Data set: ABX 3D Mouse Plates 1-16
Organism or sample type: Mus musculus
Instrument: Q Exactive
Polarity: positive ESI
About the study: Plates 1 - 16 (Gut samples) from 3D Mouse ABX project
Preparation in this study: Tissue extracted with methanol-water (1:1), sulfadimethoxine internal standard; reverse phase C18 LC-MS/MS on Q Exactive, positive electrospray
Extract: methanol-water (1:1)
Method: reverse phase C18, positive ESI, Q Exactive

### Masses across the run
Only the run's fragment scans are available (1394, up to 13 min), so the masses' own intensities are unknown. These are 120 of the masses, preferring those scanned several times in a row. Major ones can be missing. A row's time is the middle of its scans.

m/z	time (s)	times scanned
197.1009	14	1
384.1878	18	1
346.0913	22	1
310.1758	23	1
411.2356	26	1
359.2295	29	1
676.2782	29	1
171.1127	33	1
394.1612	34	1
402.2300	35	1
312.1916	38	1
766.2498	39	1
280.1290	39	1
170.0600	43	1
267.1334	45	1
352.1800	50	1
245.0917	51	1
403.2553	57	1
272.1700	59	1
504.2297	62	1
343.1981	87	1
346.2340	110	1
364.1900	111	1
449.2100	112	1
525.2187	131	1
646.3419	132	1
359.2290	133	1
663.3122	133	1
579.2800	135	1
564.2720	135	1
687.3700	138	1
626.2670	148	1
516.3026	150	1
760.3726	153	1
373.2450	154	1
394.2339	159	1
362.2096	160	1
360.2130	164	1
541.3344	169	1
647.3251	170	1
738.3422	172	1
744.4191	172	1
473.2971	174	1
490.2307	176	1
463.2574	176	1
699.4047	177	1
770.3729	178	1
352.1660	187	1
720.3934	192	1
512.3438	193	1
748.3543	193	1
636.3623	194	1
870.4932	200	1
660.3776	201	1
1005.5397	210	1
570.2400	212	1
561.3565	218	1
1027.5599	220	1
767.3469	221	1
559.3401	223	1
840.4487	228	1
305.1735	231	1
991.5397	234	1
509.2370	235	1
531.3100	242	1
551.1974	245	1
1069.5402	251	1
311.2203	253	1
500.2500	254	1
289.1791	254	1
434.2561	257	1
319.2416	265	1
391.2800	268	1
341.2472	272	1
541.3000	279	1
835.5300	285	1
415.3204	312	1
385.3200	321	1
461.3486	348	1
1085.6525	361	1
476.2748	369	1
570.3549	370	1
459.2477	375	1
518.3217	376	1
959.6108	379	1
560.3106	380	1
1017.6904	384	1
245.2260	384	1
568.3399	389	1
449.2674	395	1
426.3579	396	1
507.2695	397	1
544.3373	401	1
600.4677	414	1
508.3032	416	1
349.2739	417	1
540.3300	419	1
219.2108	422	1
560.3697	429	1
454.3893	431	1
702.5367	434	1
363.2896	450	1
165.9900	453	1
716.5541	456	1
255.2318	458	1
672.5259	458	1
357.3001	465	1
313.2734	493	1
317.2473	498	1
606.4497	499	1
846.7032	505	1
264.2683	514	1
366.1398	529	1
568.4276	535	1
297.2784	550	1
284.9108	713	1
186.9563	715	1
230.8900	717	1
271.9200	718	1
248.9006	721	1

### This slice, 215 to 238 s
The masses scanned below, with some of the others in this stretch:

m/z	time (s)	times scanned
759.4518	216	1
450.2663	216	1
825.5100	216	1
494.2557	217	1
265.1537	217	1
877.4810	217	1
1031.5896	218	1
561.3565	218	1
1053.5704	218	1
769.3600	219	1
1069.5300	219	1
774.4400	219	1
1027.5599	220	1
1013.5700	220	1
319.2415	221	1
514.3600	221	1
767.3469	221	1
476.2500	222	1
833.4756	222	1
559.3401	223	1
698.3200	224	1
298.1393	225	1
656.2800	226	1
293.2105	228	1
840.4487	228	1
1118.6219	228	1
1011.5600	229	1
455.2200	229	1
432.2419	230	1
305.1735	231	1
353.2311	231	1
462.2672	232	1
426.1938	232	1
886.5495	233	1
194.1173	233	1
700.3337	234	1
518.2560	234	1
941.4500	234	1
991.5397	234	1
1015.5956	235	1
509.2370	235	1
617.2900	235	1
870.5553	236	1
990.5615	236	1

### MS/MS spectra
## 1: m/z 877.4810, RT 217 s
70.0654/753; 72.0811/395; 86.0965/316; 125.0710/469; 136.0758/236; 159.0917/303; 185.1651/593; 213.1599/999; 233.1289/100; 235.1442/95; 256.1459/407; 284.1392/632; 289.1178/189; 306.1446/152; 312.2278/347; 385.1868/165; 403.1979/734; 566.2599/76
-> Likely Spinorphin, CC(C)CC(N)C(=O)NC(C(=O)NC(C(=O)NC(Cc1ccc(O)cc1)C(=O)N1CCCC1C(=O)NC(Cc1c[nH]c2ccccc12)C(=O)NC(C(=O)O)C(C)O)C(C)C)C(C)C or a close isomer (C45H64N8O10, [M+H]+). Class: Polypeptides.

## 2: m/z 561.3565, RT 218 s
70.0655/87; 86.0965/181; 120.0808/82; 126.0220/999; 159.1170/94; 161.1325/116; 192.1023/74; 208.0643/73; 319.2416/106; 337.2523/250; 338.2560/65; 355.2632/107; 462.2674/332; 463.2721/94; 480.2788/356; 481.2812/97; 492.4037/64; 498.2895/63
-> Fragment formulas: 480.2788 C26H42NO5S+, 126.0220 C2H8NO3S+. Ion formula probably C28H53N2O7S+. Class: Steroids and steroid derivatives.
Ranked candidates for C28H49NO7S [M+NH4]+:
10% CCC1C(O)C2C3CCC(C(C)CCC(=O)NCCS(=O)(=O)O)C3(C)CC(O)C2C2(C)CCC(O)CC12
6% COC1(OC)CCC2(C)C(CC(O)C3C2CCC2(C)C(C(C)CCC(=O)NCCS(=O)(=O)O)CCC32)C1 (in silico)
84% not listed

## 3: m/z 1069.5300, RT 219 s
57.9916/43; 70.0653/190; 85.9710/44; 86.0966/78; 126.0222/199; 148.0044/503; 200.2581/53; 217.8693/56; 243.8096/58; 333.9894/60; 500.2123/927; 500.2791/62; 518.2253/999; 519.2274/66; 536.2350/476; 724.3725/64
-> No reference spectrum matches. No formula scored well. By mass alone: 86.0966 C5H12N+, 70.0653 C4H8N+. Possible markers: 70.0653 (proline immonium).

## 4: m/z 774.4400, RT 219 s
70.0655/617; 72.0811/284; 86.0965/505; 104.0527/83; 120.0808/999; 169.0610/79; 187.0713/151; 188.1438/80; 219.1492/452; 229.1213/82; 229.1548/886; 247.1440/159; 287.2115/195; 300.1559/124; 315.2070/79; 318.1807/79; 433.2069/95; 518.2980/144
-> Assigned product ions: 229.1548 C11H21N2O3+, 120.0808 C8H10N+. Likely formula C38H59N7O10 ([M+H]+, ion C38H60N7O10+).

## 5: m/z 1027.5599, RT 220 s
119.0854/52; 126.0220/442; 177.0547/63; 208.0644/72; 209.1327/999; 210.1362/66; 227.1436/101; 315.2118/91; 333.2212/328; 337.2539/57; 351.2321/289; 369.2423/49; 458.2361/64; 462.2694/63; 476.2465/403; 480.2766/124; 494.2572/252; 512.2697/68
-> Ion formula probably C52H87N2O14S2+.

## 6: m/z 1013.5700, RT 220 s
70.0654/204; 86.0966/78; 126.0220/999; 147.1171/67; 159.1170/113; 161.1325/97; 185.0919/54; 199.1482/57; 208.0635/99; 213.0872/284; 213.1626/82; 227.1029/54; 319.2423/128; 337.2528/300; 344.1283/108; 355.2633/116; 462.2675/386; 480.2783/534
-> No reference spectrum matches. No formula scored well. By mass alone: 161.1325 C12H17+, 159.1170 C12H15+, 147.1171 C11H15+, 86.0966 C5H12N+, 70.0654 C4H8N+. Possible markers: 70.0654 (proline immonium).

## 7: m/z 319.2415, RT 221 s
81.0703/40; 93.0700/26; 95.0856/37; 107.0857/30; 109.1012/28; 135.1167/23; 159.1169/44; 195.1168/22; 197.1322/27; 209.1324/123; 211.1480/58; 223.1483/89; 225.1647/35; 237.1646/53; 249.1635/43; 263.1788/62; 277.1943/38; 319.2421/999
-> Ion formula probably C24H31+. The call may need more than this one scan.

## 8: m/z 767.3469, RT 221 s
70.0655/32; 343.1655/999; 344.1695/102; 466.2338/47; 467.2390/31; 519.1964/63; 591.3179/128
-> Peaks explained: 519.1964 C25H31N2O10+, 466.2338 C26H32N3O5+, 343.1655 C19H23N2O4+. Ion formula probably C39H51N4O12+.

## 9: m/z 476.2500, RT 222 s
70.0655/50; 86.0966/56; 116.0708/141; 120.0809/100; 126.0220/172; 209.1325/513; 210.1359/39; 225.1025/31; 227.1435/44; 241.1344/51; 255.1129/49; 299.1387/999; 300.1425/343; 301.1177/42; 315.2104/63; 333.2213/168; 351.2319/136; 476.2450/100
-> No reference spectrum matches. No formula scored well. By mass alone: 120.0809 C8H10N+, 116.0708 C5H10NO2+, 86.0966 C5H12N+.

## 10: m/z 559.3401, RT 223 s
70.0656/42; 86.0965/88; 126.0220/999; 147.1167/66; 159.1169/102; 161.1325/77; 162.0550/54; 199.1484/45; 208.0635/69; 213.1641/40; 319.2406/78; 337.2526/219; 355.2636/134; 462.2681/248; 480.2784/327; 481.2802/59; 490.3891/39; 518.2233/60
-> Peaks explained: 480.2784 C26H42NO5S+, 126.0220 C2H8NO3S+. Ion formula probably C28H51N2O7S+.
Ranked candidates for C28H47NO7S [M+NH4]+:
11% CC(CCC(=O)NCCS(=O)(=O)O)C1CCC2C3C(=O)CC4CC(OCCO)CCC4(C)C3CCC12C (in silico)
89% not listed

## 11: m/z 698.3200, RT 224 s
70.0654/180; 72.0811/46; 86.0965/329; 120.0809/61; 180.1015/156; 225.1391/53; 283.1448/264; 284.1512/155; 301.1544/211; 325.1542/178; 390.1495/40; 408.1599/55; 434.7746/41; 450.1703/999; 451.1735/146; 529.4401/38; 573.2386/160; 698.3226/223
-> Ion formula probably C35H48N5O8S+. A better scan would help confirm this.

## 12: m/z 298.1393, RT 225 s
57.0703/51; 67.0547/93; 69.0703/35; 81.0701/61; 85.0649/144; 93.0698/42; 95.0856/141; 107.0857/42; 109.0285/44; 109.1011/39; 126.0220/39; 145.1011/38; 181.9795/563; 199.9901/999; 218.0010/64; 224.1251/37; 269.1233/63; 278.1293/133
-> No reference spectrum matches. No formula scored well. By mass alone: 95.0856 C7H11+, 85.0649 C5H9O+, 81.0701 C6H9+, 67.0547 C5H7+, 57.0703 C4H9+.

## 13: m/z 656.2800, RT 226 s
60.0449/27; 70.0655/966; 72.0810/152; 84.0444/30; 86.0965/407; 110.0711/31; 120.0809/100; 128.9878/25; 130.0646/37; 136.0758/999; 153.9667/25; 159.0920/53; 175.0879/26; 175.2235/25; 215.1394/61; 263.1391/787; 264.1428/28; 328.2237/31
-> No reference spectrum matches. No formula scored well. By mass alone: 136.0758 C8H10NO+, 120.0809 C8H10N+, 86.0965 C5H12N+, 72.0810 C4H10N+, 70.0655 C4H8N+. Possible markers: 136.0758 (tyrosine immonium), 86.0965 (leucine or isoleucine immonium), 70.0655 (proline immonium).

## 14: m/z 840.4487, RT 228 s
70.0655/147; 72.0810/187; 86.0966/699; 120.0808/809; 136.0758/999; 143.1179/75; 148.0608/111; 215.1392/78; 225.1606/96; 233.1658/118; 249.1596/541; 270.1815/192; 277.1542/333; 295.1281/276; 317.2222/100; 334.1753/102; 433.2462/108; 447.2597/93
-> Fragment formulas: 249.1596 C14H21N2O2+, 136.0758 C8H10NO+, 120.0808 C8H10N+, 86.0966 C5H12N+. Likely formula C42H61N7O11 ([M+H]+, ion C42H62N7O11+).

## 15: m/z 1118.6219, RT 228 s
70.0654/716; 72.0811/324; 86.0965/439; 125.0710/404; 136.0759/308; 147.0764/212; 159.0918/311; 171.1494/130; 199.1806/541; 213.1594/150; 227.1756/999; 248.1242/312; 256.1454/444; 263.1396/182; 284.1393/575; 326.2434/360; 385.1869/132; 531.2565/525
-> Ion formula probably C56H84N11O13+. Class: Polypeptides.

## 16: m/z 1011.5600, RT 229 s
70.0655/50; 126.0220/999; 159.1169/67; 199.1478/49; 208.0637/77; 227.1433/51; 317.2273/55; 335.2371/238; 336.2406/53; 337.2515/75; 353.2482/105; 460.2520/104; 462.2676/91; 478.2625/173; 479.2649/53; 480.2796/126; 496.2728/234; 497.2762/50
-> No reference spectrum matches. No formula scored well. By mass alone: 159.1169 C12H15+, 70.0655 C4H8N+.

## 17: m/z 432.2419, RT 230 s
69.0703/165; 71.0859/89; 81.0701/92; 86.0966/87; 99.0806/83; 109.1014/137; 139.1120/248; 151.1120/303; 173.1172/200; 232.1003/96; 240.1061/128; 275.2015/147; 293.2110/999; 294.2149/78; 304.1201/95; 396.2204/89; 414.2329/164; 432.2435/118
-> Ion formula probably C21H38NO6S+. Another ion of the same compound would help confirm this.

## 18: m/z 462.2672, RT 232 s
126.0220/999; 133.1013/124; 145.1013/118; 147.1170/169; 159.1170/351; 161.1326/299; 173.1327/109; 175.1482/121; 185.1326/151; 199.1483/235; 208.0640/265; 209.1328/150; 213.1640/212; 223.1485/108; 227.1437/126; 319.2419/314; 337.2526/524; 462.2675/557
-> Ion formula probably C26H40NO4S+.

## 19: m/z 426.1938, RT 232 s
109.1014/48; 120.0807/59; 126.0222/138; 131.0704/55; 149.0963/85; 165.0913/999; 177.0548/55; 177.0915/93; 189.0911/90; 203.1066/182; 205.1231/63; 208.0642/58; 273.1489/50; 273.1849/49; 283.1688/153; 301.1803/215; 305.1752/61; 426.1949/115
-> Likely formula C21H31NO6S ([M+H]+, ion C21H32NO6S+).

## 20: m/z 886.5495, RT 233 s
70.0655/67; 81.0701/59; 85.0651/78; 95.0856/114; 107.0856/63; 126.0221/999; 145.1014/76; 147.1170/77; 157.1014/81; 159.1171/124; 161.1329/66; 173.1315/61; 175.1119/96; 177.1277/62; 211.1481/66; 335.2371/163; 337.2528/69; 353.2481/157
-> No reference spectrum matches. No formula scored well. By mass alone: 159.1171 C12H15+, 157.1014 C12H13+, 147.1170 C11H15+, 95.0856 C7H11+, 85.0651 C5H9O+.

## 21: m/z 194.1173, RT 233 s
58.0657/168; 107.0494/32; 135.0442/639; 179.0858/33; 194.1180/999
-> Fragments: 135.0442 C8H7O2+, 107.0494 C7H7O+, 58.0657 C3H8N+. [M]+ of C11H16NO2; best candidate, uncertain: (4-carboxyphenyl)methyl-trimethylazanium, C[N+](C)(C)Cc1ccc(C(=O)O)cc1.
Ranked candidates for C11H16NO2 [M]+:
58% (4-carboxyphenyl)methyl-trimethylazanium, C[N+](C)(C)Cc1ccc(C(=O)O)cc1
6% (3-carboxyphenyl)methyl-trimethylazanium, C[N+](C)(C)Cc1cccc(C(=O)O)c1
36% not listed

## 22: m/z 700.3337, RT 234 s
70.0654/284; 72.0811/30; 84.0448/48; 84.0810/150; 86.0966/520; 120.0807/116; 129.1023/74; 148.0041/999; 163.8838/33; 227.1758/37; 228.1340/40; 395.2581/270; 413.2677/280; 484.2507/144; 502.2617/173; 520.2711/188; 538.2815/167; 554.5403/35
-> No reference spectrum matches. No formula scored well. Neutral losses: C6H10O5 to 538.2815, C6H12O6 to 520.2711. By mass alone: 129.1023 C6H13N2O+, 120.0807 C8H10N+, 86.0966 C5H12N+, 84.0810 C5H10N+, 70.0654 C4H8N+. Possible markers: 86.0966 (leucine or isoleucine immonium), 84.0810 (lysine or pipecolate immonium), 70.0654 (proline immonium).

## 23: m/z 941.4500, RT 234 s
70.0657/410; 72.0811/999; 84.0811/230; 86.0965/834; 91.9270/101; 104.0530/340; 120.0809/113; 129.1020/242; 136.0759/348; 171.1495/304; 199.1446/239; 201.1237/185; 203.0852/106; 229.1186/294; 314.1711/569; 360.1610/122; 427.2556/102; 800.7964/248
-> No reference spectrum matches. No formula scored well. By mass alone: 171.1495 C9H19N2O+, 136.0759 C8H10NO+, 86.0965 C5H12N+, 72.0811 C4H10N+, 70.0657 C4H8N+. Possible markers: 136.0759 (tyrosine immonium), 86.0965 (leucine or isoleucine immonium), 70.0657 (proline immonium).

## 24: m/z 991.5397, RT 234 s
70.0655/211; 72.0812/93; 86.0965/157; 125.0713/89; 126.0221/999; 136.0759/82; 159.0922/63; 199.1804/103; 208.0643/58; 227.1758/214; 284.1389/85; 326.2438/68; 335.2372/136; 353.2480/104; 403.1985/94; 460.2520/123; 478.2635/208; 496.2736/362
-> Fragment formulas: 496.2736 C26H42NO6S+, 227.1758 C12H23N2O2+, 126.0221 C2H8NO3S+, 70.0655 C4H8N+. Ion formula probably C52H83N2O12S2+.

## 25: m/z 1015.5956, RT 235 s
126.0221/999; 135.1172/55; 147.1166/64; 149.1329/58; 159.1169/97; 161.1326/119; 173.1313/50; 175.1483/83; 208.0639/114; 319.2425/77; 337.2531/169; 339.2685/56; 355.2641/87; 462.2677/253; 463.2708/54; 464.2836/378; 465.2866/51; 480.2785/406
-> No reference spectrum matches. No formula scored well. By mass alone: 161.1326 C12H17+, 159.1169 C12H15+, 149.1329 C11H17+, 147.1166 C11H15+, 135.1172 C10H15+.

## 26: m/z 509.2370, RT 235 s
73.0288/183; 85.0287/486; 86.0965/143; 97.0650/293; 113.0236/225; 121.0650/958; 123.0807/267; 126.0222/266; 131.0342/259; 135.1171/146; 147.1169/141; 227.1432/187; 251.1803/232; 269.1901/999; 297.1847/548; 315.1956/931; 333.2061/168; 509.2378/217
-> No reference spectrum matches. No formula scored well. Neutral losses: C6H8O6 to 333.2061. By mass alone: 131.0342 C5H7O4+, 123.0807 C8H11O+, 121.0650 C8H9O+, 97.0650 C6H9O+, 85.0287 C4H5O2+.

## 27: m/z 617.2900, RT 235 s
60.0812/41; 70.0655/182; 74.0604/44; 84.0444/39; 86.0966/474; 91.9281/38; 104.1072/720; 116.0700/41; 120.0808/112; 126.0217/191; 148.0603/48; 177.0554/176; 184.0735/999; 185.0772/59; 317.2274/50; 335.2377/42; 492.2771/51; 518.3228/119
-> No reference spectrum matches. No formula scored well. By mass alone: 120.0808 C8H10N+, 104.1072 C5H14NO+, 86.0966 C5H12N+, 70.0655 C4H8N+. Possible markers: 104.1072 (choline), 70.0655 (proline immonium).

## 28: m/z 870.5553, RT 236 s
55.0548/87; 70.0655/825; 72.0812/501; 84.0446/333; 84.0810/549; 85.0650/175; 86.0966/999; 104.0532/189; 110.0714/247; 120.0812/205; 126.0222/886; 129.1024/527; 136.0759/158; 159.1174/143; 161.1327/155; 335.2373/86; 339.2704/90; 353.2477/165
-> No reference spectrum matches. No formula scored well. By mass alone: 129.1024 C6H13N2O+, 86.0966 C5H12N+, 84.0810 C5H10N+, 72.0812 C4H10N+, 70.0655 C4H8N+. Possible markers: 86.0966 (leucine or isoleucine immonium), 84.0810 (lysine or pipecolate immonium), 70.0655 (proline immonium).

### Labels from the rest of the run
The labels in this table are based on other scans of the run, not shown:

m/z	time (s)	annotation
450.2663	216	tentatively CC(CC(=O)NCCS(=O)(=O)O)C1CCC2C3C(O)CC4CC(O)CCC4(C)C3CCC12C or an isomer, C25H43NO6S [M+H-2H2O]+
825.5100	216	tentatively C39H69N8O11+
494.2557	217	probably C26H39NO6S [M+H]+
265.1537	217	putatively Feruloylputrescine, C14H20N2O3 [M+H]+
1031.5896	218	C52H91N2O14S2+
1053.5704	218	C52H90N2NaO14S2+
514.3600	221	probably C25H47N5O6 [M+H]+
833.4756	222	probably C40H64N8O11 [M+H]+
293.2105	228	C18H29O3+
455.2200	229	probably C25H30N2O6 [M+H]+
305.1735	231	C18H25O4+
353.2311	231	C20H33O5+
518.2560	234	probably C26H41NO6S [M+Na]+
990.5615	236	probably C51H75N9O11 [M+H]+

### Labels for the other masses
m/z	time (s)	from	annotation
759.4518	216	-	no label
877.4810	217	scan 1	likely Spinorphin or an isomer, C45H64N8O10 [M+H]+
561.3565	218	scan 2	tentatively C28H53N2O7S+
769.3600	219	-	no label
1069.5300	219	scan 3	no label
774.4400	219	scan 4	probably C38H59N7O10 [M+H]+
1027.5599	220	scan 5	tentatively C52H87N2O14S2+
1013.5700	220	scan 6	no label
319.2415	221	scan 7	tentatively C24H31+
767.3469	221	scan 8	tentatively C39H51N4O12+
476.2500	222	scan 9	no label
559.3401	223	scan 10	tentatively C28H51N2O7S+
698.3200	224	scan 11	tentatively C35H48N5O8S+
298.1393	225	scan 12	no label
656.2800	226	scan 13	no label
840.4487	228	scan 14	probably C42H61N7O11 [M+H]+
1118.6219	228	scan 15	tentatively C56H84N11O13+
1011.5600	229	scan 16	no label
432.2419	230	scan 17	tentatively C21H38NO6S+
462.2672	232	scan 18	tentatively C26H40NO4S+
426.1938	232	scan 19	probably C21H31NO6S [M+H]+
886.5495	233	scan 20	no label
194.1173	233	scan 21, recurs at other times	tentatively (4-carboxyphenyl)methyl-trimethylazanium, C11H16NO2 [M]+, usually a lab contaminant (perhaps background, or a peak's tail)
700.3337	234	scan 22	no label
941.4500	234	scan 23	no label
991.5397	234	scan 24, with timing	probably [2M+H]+ of the molecule that gives 518.2560 (C26H41NO6S)
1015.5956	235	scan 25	no label
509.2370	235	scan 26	no label
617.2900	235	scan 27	no label
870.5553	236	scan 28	no label

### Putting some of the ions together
- At 234 s, 2 masses probably come from one molecule, C26H41NO6S: 518.2560 [M+Na]+ and 991.5397 [2M+H]+.